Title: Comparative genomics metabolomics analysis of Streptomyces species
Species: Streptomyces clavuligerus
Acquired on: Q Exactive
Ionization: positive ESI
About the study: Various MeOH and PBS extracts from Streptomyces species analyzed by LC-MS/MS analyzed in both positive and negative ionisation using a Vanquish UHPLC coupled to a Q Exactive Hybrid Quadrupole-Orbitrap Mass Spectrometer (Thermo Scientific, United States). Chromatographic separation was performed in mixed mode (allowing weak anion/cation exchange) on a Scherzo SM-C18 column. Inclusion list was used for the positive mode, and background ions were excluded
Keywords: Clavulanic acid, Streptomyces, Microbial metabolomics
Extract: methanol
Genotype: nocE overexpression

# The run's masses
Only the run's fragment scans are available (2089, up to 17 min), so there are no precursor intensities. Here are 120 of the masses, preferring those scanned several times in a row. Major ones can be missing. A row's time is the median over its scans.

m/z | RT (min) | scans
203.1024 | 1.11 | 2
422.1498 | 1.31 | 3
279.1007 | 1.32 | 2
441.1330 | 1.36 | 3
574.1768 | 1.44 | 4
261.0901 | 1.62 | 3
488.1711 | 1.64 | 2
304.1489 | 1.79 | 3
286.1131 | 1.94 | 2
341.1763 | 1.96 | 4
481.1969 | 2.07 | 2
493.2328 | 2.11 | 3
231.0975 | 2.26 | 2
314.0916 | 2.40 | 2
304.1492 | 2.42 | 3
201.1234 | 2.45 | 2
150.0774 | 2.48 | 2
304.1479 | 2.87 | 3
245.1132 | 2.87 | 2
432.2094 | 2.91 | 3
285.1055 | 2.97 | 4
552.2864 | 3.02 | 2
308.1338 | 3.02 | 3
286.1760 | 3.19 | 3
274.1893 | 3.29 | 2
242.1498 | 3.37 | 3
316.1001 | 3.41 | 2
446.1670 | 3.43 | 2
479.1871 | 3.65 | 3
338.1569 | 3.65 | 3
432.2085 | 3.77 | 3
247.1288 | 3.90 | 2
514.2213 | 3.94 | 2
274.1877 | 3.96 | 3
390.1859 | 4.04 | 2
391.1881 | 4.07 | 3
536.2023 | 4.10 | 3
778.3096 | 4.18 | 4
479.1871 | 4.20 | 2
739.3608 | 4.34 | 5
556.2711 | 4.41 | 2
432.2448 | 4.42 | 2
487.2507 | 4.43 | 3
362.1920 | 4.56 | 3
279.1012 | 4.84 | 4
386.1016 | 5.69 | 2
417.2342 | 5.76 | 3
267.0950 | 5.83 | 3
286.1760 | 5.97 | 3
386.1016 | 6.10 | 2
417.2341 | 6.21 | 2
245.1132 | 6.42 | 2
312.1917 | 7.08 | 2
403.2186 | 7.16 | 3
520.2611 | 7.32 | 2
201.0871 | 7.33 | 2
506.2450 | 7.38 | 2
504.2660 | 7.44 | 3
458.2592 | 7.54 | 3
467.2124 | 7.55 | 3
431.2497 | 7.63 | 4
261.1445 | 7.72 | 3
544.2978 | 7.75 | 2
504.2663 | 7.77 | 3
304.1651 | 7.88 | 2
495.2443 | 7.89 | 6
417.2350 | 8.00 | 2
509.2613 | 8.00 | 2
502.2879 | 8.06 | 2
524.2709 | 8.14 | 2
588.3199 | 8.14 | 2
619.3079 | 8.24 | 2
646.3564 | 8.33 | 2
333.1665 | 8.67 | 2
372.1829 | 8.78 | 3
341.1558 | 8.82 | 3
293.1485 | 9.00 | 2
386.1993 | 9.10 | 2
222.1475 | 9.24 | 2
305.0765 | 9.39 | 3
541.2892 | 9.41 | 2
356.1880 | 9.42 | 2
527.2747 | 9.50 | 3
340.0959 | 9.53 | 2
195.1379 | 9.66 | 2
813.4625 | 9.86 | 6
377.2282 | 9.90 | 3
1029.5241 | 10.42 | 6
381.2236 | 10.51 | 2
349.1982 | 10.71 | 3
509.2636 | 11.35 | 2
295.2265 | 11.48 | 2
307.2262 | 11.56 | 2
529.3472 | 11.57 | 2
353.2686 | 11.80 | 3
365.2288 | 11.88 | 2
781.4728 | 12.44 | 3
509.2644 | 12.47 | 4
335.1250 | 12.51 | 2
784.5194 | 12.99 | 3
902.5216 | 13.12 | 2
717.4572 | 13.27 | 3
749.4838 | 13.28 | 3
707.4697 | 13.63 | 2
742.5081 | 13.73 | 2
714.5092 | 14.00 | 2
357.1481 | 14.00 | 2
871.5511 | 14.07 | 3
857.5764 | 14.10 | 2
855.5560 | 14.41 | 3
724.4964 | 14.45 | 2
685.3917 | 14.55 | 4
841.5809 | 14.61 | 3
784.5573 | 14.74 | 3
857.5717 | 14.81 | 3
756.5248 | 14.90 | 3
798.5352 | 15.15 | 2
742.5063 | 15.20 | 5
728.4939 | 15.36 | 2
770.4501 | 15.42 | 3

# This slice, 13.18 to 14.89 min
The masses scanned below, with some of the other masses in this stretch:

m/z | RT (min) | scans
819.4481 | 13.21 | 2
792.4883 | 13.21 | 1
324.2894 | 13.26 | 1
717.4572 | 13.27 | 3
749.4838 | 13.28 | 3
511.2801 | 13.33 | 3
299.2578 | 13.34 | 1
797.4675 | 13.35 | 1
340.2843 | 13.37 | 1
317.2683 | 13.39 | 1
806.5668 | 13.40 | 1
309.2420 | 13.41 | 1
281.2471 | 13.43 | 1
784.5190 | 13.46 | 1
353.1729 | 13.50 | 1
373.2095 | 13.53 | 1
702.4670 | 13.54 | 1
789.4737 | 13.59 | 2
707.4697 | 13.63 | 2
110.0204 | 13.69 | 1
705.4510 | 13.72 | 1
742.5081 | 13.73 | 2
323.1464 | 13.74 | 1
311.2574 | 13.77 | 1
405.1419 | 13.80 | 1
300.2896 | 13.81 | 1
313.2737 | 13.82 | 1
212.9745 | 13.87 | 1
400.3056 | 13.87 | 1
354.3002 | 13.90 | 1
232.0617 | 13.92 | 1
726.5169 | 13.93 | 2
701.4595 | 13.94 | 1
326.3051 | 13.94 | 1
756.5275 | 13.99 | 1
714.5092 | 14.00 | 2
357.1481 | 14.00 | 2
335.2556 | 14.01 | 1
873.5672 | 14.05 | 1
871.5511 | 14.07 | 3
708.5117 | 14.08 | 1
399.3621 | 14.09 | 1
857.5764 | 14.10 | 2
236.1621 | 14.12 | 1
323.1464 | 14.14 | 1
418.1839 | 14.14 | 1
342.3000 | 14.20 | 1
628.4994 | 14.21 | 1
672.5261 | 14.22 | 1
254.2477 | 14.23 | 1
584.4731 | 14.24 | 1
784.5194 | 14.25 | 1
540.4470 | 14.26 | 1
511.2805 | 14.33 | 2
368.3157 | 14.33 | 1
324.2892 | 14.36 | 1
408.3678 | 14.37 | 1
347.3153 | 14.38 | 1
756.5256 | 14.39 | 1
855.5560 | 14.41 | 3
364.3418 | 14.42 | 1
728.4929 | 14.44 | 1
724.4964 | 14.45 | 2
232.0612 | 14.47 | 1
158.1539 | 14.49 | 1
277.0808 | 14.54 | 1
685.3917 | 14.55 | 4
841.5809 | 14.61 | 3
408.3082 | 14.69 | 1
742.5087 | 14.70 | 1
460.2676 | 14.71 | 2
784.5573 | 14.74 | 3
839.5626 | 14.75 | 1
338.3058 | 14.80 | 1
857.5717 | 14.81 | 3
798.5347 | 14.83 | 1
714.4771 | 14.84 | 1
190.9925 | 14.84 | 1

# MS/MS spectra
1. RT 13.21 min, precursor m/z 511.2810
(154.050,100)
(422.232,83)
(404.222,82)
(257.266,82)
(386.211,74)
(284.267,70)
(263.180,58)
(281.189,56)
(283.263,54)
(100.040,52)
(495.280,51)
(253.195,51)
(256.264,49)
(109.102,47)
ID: Likely formula C29H38N2O6 ([M+H]+, ion C29H39N2O6+). (p = 0.76).
Peak assignments:
  100.040 C4H6NO2+
  109.102 C8H13+
  154.050 C7H8NO3+
  253.195 C19H25+
  263.180 C20H23+
  386.211 C26H28NO2+
  404.222 C26H30NO3+
  422.232 C26H32NO4+ loss of C3H7NO2

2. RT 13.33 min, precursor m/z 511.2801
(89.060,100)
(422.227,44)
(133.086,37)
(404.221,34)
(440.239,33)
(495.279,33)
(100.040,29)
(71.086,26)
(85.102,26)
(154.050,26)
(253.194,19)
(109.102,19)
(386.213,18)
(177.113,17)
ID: Likely formula C29H38N2O6 ([M+H]+, ion C29H39N2O6+). A better scan would help confirm this. (p = 0.85).
Peak assignments:
  71.086 C5H11+
  85.102 C6H13+
  100.040 C4H6NO2+
  109.102 C8H13+
  154.050 C7H8NO3+
  386.213 C26H28NO2+
  404.221 C23H32O6+•

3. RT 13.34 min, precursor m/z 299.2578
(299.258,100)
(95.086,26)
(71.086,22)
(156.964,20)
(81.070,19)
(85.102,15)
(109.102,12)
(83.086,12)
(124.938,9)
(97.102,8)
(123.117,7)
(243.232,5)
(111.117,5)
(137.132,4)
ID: A weak lead: MG 15:0, C18H36O4, [M+H-H2O]+. (p = 0.55).
Peak assignments:
  71.086 C5H11+
  81.070 C6H9+
  83.086 C6H11+
  85.102 C6H13+
  95.086 C7H11+
  97.102 C7H13+
  109.102 C8H13+
  111.117 C8H15+
  123.117 C9H15+
  137.132 C10H17+
  243.232 C15H31O2+ loss of C3H4O
  299.258 precursor

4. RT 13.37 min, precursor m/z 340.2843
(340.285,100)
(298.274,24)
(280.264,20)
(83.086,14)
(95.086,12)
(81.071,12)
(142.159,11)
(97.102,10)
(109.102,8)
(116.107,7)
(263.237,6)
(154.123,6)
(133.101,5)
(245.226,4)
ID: The ion is C20H38NO3+. (p = 1.00).
Peak assignments:
  81.071 C6H9+
  83.086 C6H11+
  95.086 C7H11+
  97.102 C7H13+
  109.102 C8H13+
  116.107 C6H14NO+
  133.101 C10H13+
  142.159 C9H20N+
  154.123 C9H16NO+
  245.226 C18H29+
  263.237 C18H31O+ loss of C2H7NO2
  280.264 C18H34NO+ loss of C2H4O2
  298.274 C18H36NO2+ loss of C2H2O
  340.285 precursor

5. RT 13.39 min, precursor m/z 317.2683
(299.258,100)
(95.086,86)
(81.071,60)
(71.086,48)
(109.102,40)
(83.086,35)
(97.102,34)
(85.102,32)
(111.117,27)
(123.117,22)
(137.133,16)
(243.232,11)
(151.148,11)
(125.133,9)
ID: Elutes with scan 3, and together they fit one molecule, C18H36O4, as [M+H-H2O]+ there and [M+H]+ here. Lipid MG 15:0 (C18H36O4, [M+H]+); chains and positions are not fixed. (p = 0.97).
Peak assignments:
  71.086 C5H11+
  81.071 C6H9+
  83.086 C6H11+
  85.102 C6H13+
  95.086 C7H11+
  97.102 C7H13+
  109.102 C8H13+
  111.117 C8H15+
  123.117 C9H15+
  125.133 C9H17+
  137.133 C10H17+
  151.148 C11H19+
  243.232 C15H31O2+ loss of C3H6O2
  299.258 C18H35O3+ loss of H2O

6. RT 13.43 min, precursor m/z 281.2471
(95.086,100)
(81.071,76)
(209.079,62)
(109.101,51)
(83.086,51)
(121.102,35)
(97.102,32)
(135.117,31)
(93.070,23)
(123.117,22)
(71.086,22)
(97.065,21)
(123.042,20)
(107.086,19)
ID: Comes out with scan 3, and the two masses fit one molecule, C18H36O4, as [M+H-H2O]+ there and [M+H-2H2O]+ here. The ion is then C18H33O2+.
Peak assignments:
  71.086 C5H11+
  81.071 C6H9+
  83.086 C6H11+
  93.070 C7H9+
  95.086 C7H11+
  97.065 C6H9O+
  97.102 C7H13+
  107.086 C8H11+
  109.101 C8H13+
  121.102 C9H13+
  123.117 C9H15+
  135.117 C10H15+

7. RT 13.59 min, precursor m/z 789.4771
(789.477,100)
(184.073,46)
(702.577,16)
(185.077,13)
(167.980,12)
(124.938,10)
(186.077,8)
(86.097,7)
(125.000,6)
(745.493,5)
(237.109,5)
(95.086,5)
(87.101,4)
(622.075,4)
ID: Small ions: 95.086 C7H11+, 86.097 C5H12N+.

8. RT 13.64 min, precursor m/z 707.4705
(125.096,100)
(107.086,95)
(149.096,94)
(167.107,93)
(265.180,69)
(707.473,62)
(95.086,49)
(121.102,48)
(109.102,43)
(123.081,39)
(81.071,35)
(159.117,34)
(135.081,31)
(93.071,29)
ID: The ion is C40H67O10+. (p = 0.93).
Peak assignments:
  81.071 C6H9+
  93.071 C7H9+
  95.086 C7H11+
  107.086 C8H11+
  109.102 C8H13+
  121.102 C9H13+
  123.081 C8H11O+
  125.096 C8H13O+
  135.081 C9H11O+
  149.096 C10H13O+
  159.117 C12H15+
  167.107 C10H15O2+
  265.180 C16H25O3+
  707.473 precursor

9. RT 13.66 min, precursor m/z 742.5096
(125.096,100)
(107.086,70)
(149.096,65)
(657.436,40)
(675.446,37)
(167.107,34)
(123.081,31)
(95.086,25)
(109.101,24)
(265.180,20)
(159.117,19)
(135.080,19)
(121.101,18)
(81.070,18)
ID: [M+NH4]+ of C40H68O11; best candidate, uncertain: Nigericin, COC1CC(CC2CCC(C)C(C(C)C(=O)O)O2)OC2(OC(C)(C3CCC(C)(C4OC(C5OC(O)(CO)C(C)CC5C)CC4C)O3)CC2C)C1C. (p = 0.52).
Peak assignments:
  81.070 C6H9+
  95.086 C7H11+
  107.086 C8H11+
  109.101 C8H13+
  121.101 C9H13+
  123.081 C8H11O+
  125.096 C8H13O+
  135.080 C9H11O+
  149.096 C10H13O+
  159.117 C12H15+
  167.107 C10H15O2+
  265.180 C16H25O3+
  657.436 C39H61O8+
  675.446 C39H63O9+
Ranked candidates for C40H68O11 [M+NH4]+:
  0.52 Nigericin, COC1CC(CC2CCC(C)C(C(C)C(=O)O)O2)OC2(OC(C)(C3CCC(C)(C4OC(C5OC(O)(CO)C(C)CC5C)CC4C)O3)CC2C)C1C
  0.12 Abierixin, COC1CC(CC(O)CCC(C)C=C(C)C(=O)O)OC2(OC(C)(C3CCC(C)(C4OC(C5OC(O)(CO)C(C)CC5C)CC4C)O3)CC2C)C1C
  0.04 CC1CC(C)C(O)(CO)OC1C1CC(C)C(C2(C)CCC(C3(C)CC(C)C4(OC(CC5CCC(C)C(C(C)C(=O)O)O5)CC(CO)C4C)O3)O2)O1
  0.32 none of these

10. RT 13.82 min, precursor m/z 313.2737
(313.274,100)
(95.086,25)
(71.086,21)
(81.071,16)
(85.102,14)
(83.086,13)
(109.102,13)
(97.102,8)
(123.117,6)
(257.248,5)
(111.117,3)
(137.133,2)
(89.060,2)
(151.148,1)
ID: The ion is C19H37O3+. (p = 1.00). Likely class: Glycerolipids.
Peak assignments:
  71.086 C5H11+
  81.071 C6H9+
  83.086 C6H11+
  85.102 C6H13+
  95.086 C7H11+
  97.102 C7H13+
  109.102 C8H13+
  111.117 C8H15+
  123.117 C9H15+
  137.133 C10H17+
  151.148 C11H19+
  257.248 C16H33O2+ loss of C3H4O
  313.274 precursor

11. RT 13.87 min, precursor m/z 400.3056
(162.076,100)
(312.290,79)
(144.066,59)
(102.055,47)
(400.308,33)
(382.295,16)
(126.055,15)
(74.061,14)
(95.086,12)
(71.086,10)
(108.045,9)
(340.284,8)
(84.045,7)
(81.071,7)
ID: Likely formula C22H41NO5 ([M+H]+, ion C22H42NO5+). (p = 0.71).
Peak assignments:
  71.086 C5H11+
  74.061 C3H8NO+
  81.071 C6H9+
  84.045 C4H6NO+
  95.086 C7H11+
  102.055 C4H8NO2+
  108.045 C6H6NO+
  126.055 C6H8NO2+
  144.066 C6H10NO3+
  162.076 C6H12NO4+
  312.290 C19H38NO2+ loss of C3H4O3
  382.295 C22H40NO4+ loss of H2O
  400.308 precursor

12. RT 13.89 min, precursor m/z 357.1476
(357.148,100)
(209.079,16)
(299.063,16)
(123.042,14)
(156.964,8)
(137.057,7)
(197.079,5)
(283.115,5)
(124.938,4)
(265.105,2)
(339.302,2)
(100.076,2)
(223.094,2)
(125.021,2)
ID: Small ions: 100.076 C5H10NO+.

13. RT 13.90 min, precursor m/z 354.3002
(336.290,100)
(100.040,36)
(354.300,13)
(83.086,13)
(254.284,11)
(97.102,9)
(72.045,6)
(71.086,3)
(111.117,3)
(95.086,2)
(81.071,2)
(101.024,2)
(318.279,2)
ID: Likely formula C21H39NO3 ([M+H]+, ion C21H40NO3+). (p = 0.80). Likely class: Fatty Acyls.
Peak assignments:
  72.045 C3H6NO+
  83.086 C6H11+
  97.102 C7H13+
  100.040 C4H6NO2+
  254.284 C17H36N+
  336.290 C21H38NO2+ loss of H2O
  354.300 precursor
Ranked candidates for C21H39NO3 [M+H]+:
  0.20 CCCCCCCCC=CCCCCCCCNC(=O)CCC(=O)O (in silico)
  0.80 none of these

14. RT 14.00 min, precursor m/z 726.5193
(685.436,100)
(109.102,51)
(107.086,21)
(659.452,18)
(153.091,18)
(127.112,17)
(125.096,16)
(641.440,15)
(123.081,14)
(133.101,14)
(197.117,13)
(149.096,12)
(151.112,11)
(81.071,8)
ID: Small ions: 151.112 C10H15O+, 149.096 C10H13O+, 133.101 C10H13+, 127.112 C8H15O+, 125.096 C8H13O+, 123.081 C8H11O+, 109.102 C8H13+, 107.086 C8H11+, 81.071 C6H9+.

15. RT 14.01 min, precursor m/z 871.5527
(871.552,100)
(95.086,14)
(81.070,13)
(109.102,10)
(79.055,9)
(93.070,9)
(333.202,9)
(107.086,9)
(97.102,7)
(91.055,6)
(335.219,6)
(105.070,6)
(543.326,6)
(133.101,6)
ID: Small ions: 133.101 C10H13+, 109.102 C8H13+, 107.086 C8H11+, 105.070 C8H9+, 97.102 C7H13+, 95.086 C7H11+, 93.070 C7H9+, 91.055 C7H7+, 81.070 C6H9+, 79.055 C6H7+.

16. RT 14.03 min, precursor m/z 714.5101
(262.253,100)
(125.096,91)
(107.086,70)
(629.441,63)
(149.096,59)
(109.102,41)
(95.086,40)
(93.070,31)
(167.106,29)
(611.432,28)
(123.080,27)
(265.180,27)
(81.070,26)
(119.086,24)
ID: Small ions: 149.096 C10H13O+, 125.096 C8H13O+, 123.080 C8H11O+, 119.086 C9H11+, 109.102 C8H13+, 107.086 C8H11+, 95.086 C7H11+, 93.070 C7H9+, 81.070 C6H9+.

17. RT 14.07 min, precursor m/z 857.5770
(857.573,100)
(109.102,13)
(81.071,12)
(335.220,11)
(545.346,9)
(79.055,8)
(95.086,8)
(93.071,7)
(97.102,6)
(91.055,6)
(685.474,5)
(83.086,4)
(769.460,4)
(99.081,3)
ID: Small ions: 109.102 C8H13+, 95.086 C7H11+, 93.071 C7H9+, 81.071 C6H9+.

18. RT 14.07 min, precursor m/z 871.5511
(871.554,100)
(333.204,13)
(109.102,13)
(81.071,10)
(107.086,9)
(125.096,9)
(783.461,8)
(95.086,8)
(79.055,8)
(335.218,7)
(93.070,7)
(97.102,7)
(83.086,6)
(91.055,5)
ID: Small ions: 125.096 C8H13O+, 109.102 C8H13+, 107.086 C8H11+, 97.102 C7H13+, 95.086 C7H11+, 93.070 C7H9+, 91.055 C7H7+, 83.086 C6H11+, 81.071 C6H9+, 79.055 C6H7+.

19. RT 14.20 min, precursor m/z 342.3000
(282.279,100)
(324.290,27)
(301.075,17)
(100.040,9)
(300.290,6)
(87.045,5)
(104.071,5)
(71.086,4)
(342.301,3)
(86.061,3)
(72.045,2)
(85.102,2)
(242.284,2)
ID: Best ion formula, uncertain: C20H40NO3+. Another ion of the same compound would help confirm this. (p = 0.85).
Peak assignments:
  71.086 C5H11+
  87.045 C4H7O2+
  100.040 C4H6NO2+
  104.071 C4H10NO2+
  282.279 C18H36NO+ loss of C2H4O2
  300.290 C18H38NO2+ loss of C2H2O
  324.290 C20H38NO2+ loss of H2O
  342.301 precursor

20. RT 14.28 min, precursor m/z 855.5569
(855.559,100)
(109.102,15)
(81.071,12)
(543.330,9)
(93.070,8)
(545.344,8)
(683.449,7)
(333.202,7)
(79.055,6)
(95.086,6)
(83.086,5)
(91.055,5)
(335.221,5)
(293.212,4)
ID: Small ions: 109.102 C8H13+, 95.086 C7H11+, 93.070 C7H9+, 91.055 C7H7+, 83.086 C6H11+, 81.071 C6H9+.

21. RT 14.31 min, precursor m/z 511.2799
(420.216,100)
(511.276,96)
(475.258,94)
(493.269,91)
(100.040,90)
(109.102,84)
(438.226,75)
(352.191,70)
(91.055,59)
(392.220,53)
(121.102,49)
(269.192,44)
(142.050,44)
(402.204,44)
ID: Likely formula C29H38N2O6 ([M+H]+, ion C29H39N2O6+). (p = 0.94).
Peak assignments:
  91.055 C7H7+
  100.040 C4H6NO2+
  109.102 C8H13+
  121.102 C9H13+
  142.050 C6H8NO3+
  352.191 C22H26NO3+
  392.220 C22H32O6+•
  402.204 C23H30O6+•
  493.269 C29H37N2O5+ loss of H2O
  511.276 precursor
Ranked candidates for C29H38N2O6 [M+H]+:
  0.10 Maltophilin, CCC1CC2CC3C4CC=CC(=O)NCCC(O)C5NC(=O)C(=C(O)C=CC4CC(=O)C3C2C1C)C5=O
  0.90 none of these

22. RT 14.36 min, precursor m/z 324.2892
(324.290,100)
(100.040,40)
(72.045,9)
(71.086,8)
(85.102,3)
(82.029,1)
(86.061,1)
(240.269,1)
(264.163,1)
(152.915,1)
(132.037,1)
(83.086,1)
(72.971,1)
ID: The ion is C20H38NO2+. (p = 0.99).
Peak assignments:
  71.086 C5H11+
  72.045 C3H6NO+
  85.102 C6H13+
  100.040 C4H6NO2+
  324.290 precursor
Ranked candidates:
  0.24 4-(hexadecylamino)-4-oxobutanoic acid, CCCCCCCCCCCCCCCCNC(=O)CCC(=O)O as [M+H-H2O]+
  0.05 1-hexadecylpyrrole-2,5-diol, CCCCCCCCCCCCCCCCn1c(O)ccc1O as [M+H]+
  0.71 none of these

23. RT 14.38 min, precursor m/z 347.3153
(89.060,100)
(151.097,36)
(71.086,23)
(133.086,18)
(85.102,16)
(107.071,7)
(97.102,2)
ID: The ion is C20H43O4+. (p = 1.00). Likely class: Organooxygen compounds.
Peak assignments:
  71.086 C5H11+
  85.102 C6H13+
  107.071 C4H11O3+
  151.097 C6H15O4+

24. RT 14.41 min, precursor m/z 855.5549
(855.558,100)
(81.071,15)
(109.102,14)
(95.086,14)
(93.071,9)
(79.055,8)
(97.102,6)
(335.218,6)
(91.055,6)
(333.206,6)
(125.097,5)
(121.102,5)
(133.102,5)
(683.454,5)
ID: Small ions: 133.102 C10H13+, 125.097 C8H13O+, 121.102 C9H13+, 109.102 C8H13+, 97.102 C7H13+, 95.086 C7H11+, 91.055 C7H7+, 81.071 C6H9+, 79.055 C6H7+.

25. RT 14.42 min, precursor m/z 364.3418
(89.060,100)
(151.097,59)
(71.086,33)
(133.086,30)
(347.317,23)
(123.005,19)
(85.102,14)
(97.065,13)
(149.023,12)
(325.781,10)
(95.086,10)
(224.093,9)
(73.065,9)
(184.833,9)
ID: Likely formula C20H42O4 ([M+NH4]+, ion C20H46NO4+). (p = 0.91). Likely class: Organooxygen compounds.
Peak assignments:
  71.086 C5H11+
  73.065 C4H9O+
  85.102 C6H13+
  95.086 C7H11+
  97.065 C6H9O+
  151.097 C6H15O4+
  347.317 C20H43O4+ loss of NH3
Ranked candidates for C20H42O4 [M+NH4]+:
  0.50 2-[2-(2-tetradecoxyethoxy)ethoxy]ethanol, CCCCCCCCCCCCCCOCCOCCOCCO
  0.50 none of these

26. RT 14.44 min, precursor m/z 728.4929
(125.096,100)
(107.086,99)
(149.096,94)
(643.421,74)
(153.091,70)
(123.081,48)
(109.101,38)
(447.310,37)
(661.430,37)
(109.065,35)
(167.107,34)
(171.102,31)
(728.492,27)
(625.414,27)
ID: Likely formula C39H66O11 ([M+NH4]+, ion C39H70NO11+). (p = 0.99).
Peak assignments:
  107.086 C8H11+
  109.065 C7H9O+
  109.101 C8H13+
  123.081 C8H11O+
  125.096 C8H13O+
  149.096 C10H13O+
  153.091 C9H13O2+
  167.107 C10H15O2+
  171.102 C9H15O3+
  643.421 C38H59O8+
  661.430 C38H61O9+
  728.492 precursor
Ranked candidates for C39H66O11 [M+NH4]+:
  0.05 O-Demethylabierixin, CC(=CC(C)C(=O)O)CCC(O)CC1CC(O)C(C)C2(O1)OC(C)(C1CCC(C)(C3OC(C4OC(O)(CO)C(C)CC4C)CC3C)O1)CC2C
  0.04 C=CCOC(=O)C(C)C(OC)C(C)C1OC2(CCC(C)(C3CCC(CC)(C4OC(C5OC(O)(CO)C(C)CC5C)CC4C)O3)O2)CC(O)C1C
  0.03 CC1CC(C)C(O)(CO)OC1C1CC(C)C(C2(C)CCC(C3(C)CC(C)C4(OC(CC5CCC(C)C(C(C)C(=O)O)O5)CC(O)C4C)O3)O2)O1 (in silico)
  0.88 none of these

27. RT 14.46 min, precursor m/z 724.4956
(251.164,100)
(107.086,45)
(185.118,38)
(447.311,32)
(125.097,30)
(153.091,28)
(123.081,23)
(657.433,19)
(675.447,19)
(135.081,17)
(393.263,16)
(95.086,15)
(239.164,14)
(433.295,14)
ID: Small ions: 135.081 C9H11O+, 125.097 C8H13O+, 123.081 C8H11O+, 107.086 C8H11+, 95.086 C7H11+.

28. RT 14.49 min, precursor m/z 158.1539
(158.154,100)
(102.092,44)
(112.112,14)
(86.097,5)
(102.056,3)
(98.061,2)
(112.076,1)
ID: Likely formula C9H19NO ([M+H]+, ion C9H20NO+). (p = 0.95).
Peak assignments:
  86.097 C5H12N+ loss of C4H8O
  102.092 C5H12NO+ loss of C4H8
  112.112 C7H14N+ loss of C2H6O
  158.154 precursor
Ranked candidates for C9H19NO [M+H]+:
  0.12 N,N-dibutylformamide, CCCCN(C=O)CCCC
  0.04 N-(2-methylpropyl)pentanamide, CCCCC(=O)NCC(C)C
  0.84 none of these

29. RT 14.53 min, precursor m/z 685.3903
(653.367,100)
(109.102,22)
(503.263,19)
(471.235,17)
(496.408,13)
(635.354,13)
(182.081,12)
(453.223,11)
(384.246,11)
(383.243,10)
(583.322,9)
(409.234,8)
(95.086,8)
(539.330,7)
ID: Precursor loses CH4O to 653.367. Small ions: 109.102 C8H13+, 95.086 C7H11+.

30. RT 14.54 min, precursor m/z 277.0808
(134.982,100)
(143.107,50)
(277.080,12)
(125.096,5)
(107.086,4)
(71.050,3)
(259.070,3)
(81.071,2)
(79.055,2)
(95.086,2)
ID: Likely formula C9H19O6P ([M+Na]+, ion C9H19NaO6P+). (p = 0.83).
Peak assignments:
  125.096 C8H13O+
  134.982 CH5NaO4P+
  143.107 C8H15O2+
  277.080 precursor

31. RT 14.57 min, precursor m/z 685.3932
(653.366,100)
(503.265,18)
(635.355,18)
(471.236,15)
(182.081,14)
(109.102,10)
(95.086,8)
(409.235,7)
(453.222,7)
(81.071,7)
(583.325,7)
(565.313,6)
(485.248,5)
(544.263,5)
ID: Small ions: 109.102 C8H13+, 95.086 C7H11+.

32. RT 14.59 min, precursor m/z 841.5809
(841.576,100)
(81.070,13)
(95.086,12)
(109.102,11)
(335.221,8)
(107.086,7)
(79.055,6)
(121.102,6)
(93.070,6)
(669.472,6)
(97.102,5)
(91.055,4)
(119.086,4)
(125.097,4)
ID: Small ions: 125.097 C8H13O+, 121.102 C9H13+, 119.086 C9H11+, 97.102 C7H13+, 95.086 C7H11+, 93.070 C7H9+, 91.055 C7H7+, 81.070 C6H9+.

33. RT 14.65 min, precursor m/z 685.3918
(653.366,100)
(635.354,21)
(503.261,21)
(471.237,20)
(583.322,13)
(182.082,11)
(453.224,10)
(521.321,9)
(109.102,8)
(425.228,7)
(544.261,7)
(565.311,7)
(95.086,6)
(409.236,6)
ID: Precursor loses CH4O to 653.366. Small ions: 109.102 C8H13+, 95.086 C7H11+.

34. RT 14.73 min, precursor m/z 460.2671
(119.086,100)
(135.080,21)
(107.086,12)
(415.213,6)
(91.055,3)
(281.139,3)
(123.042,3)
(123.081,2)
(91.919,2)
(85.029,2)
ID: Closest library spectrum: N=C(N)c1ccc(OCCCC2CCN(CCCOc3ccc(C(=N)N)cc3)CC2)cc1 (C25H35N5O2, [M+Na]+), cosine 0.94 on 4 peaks; too weak to name it. Formula candidates: C24H39NNaO6+, score 0.20. Small ions: 135.080 C9H11O+, 119.086 C9H11+, 107.086 C8H11+.

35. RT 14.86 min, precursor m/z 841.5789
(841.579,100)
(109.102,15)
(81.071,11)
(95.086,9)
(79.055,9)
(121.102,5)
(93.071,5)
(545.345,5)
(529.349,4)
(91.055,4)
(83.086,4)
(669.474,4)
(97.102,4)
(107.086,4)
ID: Best ion formula, uncertain: C48H82NaO10+. (p = 0.56).
Peak assignments:
  79.055 C6H7+
  81.071 C6H9+
  83.086 C6H11+
  91.055 C7H7+
  93.071 C7H9+
  95.086 C7H11+
  97.102 C7H13+
  107.086 C8H11+
  109.102 C8H13+
  121.102 C9H13+
  529.349 C30H50NaO6+
  545.345 C30H50NaO7+
  841.579 precursor

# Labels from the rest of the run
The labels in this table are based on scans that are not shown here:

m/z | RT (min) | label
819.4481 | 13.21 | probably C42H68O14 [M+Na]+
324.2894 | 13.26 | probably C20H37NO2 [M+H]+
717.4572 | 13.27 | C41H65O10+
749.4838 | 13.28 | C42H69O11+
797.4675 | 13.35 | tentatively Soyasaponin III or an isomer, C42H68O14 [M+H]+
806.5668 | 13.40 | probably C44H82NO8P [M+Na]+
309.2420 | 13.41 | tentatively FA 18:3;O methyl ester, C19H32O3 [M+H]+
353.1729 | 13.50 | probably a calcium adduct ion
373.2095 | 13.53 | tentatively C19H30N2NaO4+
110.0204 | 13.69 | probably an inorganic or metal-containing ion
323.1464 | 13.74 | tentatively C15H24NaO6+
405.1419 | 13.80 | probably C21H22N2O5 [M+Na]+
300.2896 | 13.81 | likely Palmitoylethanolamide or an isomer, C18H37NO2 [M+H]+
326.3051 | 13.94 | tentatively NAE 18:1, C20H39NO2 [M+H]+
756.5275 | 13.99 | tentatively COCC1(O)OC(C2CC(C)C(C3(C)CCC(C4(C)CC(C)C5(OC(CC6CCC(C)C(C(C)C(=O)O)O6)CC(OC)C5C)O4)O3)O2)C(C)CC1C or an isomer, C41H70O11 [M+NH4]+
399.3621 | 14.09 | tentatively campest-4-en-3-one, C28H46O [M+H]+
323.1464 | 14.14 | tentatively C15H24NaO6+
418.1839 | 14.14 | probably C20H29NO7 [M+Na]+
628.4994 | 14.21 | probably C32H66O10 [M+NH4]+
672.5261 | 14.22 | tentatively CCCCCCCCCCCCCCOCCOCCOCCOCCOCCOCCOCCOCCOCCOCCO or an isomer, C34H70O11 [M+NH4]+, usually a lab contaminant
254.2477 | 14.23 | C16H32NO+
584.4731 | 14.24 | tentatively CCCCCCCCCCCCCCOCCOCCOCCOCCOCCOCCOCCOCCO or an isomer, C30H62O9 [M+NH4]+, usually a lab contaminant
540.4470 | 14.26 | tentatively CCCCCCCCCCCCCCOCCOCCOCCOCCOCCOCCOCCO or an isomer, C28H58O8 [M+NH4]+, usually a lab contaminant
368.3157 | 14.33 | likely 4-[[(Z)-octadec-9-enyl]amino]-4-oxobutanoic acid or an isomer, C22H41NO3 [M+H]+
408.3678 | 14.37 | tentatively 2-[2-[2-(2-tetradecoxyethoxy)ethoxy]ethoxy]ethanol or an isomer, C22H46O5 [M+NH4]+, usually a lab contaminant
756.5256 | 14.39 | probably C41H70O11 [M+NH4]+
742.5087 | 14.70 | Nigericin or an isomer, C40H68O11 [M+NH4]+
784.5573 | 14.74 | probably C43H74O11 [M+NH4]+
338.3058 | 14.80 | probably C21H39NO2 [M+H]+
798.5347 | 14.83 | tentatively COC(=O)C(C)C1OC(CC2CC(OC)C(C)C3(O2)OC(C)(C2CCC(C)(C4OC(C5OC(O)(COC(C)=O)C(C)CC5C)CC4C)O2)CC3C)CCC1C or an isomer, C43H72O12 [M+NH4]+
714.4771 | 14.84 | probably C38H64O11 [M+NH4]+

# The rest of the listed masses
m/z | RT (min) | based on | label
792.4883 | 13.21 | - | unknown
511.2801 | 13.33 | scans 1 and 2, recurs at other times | probably C29H38N2O6 [M+H]+ (perhaps background, or a peak's tail)
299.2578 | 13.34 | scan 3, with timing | probably [M+H-H2O]+ of the molecule that gives 317.2683 (MG 15:0)
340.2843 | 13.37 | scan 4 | C20H38NO3+
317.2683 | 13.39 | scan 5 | MG 15:0, C18H36O4 [M+H]+
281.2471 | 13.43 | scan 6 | C18H33O2+
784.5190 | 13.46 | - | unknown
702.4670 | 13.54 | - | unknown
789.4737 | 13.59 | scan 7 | unknown
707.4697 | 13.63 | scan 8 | C40H67O10+
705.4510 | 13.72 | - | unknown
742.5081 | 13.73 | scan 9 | tentatively Nigericin, C40H68O11 [M+NH4]+
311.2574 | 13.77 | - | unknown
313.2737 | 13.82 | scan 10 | C19H37O3+
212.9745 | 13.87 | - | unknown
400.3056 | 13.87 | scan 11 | probably C22H41NO5 [M+H]+
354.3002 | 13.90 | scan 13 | probably C21H39NO3 [M+H]+
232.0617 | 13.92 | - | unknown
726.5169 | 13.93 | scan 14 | unknown
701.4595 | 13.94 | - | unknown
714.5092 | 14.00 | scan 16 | unknown
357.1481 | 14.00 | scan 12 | unknown
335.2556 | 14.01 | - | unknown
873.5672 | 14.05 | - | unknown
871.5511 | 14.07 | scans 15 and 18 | unknown
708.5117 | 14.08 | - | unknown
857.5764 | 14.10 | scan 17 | unknown
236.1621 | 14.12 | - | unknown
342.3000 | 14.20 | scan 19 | tentatively C20H40NO3+
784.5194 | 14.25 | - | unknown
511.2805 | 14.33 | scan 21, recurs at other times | probably C29H38N2O6 [M+H]+ (perhaps background, or a peak's tail)
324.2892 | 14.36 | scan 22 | C20H38NO2+
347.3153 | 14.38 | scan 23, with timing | probably [M+H]+ of the molecule that gives 364.3418 (C20H42O4)
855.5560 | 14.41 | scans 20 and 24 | unknown
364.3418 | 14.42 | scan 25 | probably C20H42O4 [M+NH4]+
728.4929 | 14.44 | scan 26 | probably C39H66O11 [M+NH4]+
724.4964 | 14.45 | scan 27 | unknown
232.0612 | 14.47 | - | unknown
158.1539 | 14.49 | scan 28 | probably C9H19NO [M+H]+
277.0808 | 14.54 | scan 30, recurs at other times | probably C9H19O6P [M+Na]+ (perhaps background, or a peak's tail)
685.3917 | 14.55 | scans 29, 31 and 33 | unknown
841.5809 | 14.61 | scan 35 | tentatively C48H82NaO10+
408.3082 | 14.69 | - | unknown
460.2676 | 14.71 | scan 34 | unknown
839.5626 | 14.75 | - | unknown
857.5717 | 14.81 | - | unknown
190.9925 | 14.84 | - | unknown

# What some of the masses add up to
- At 13.39 min, 2 masses probably come from one molecule, MG 15:0 (C18H36O4): 317.2683 [M+H]+ and 299.2578 [M+H-H2O]+.
- At 14.42 min, 2 masses probably come from one molecule, C20H42O4: 364.3418 [M+NH4]+ and 347.3153 [M+H]+.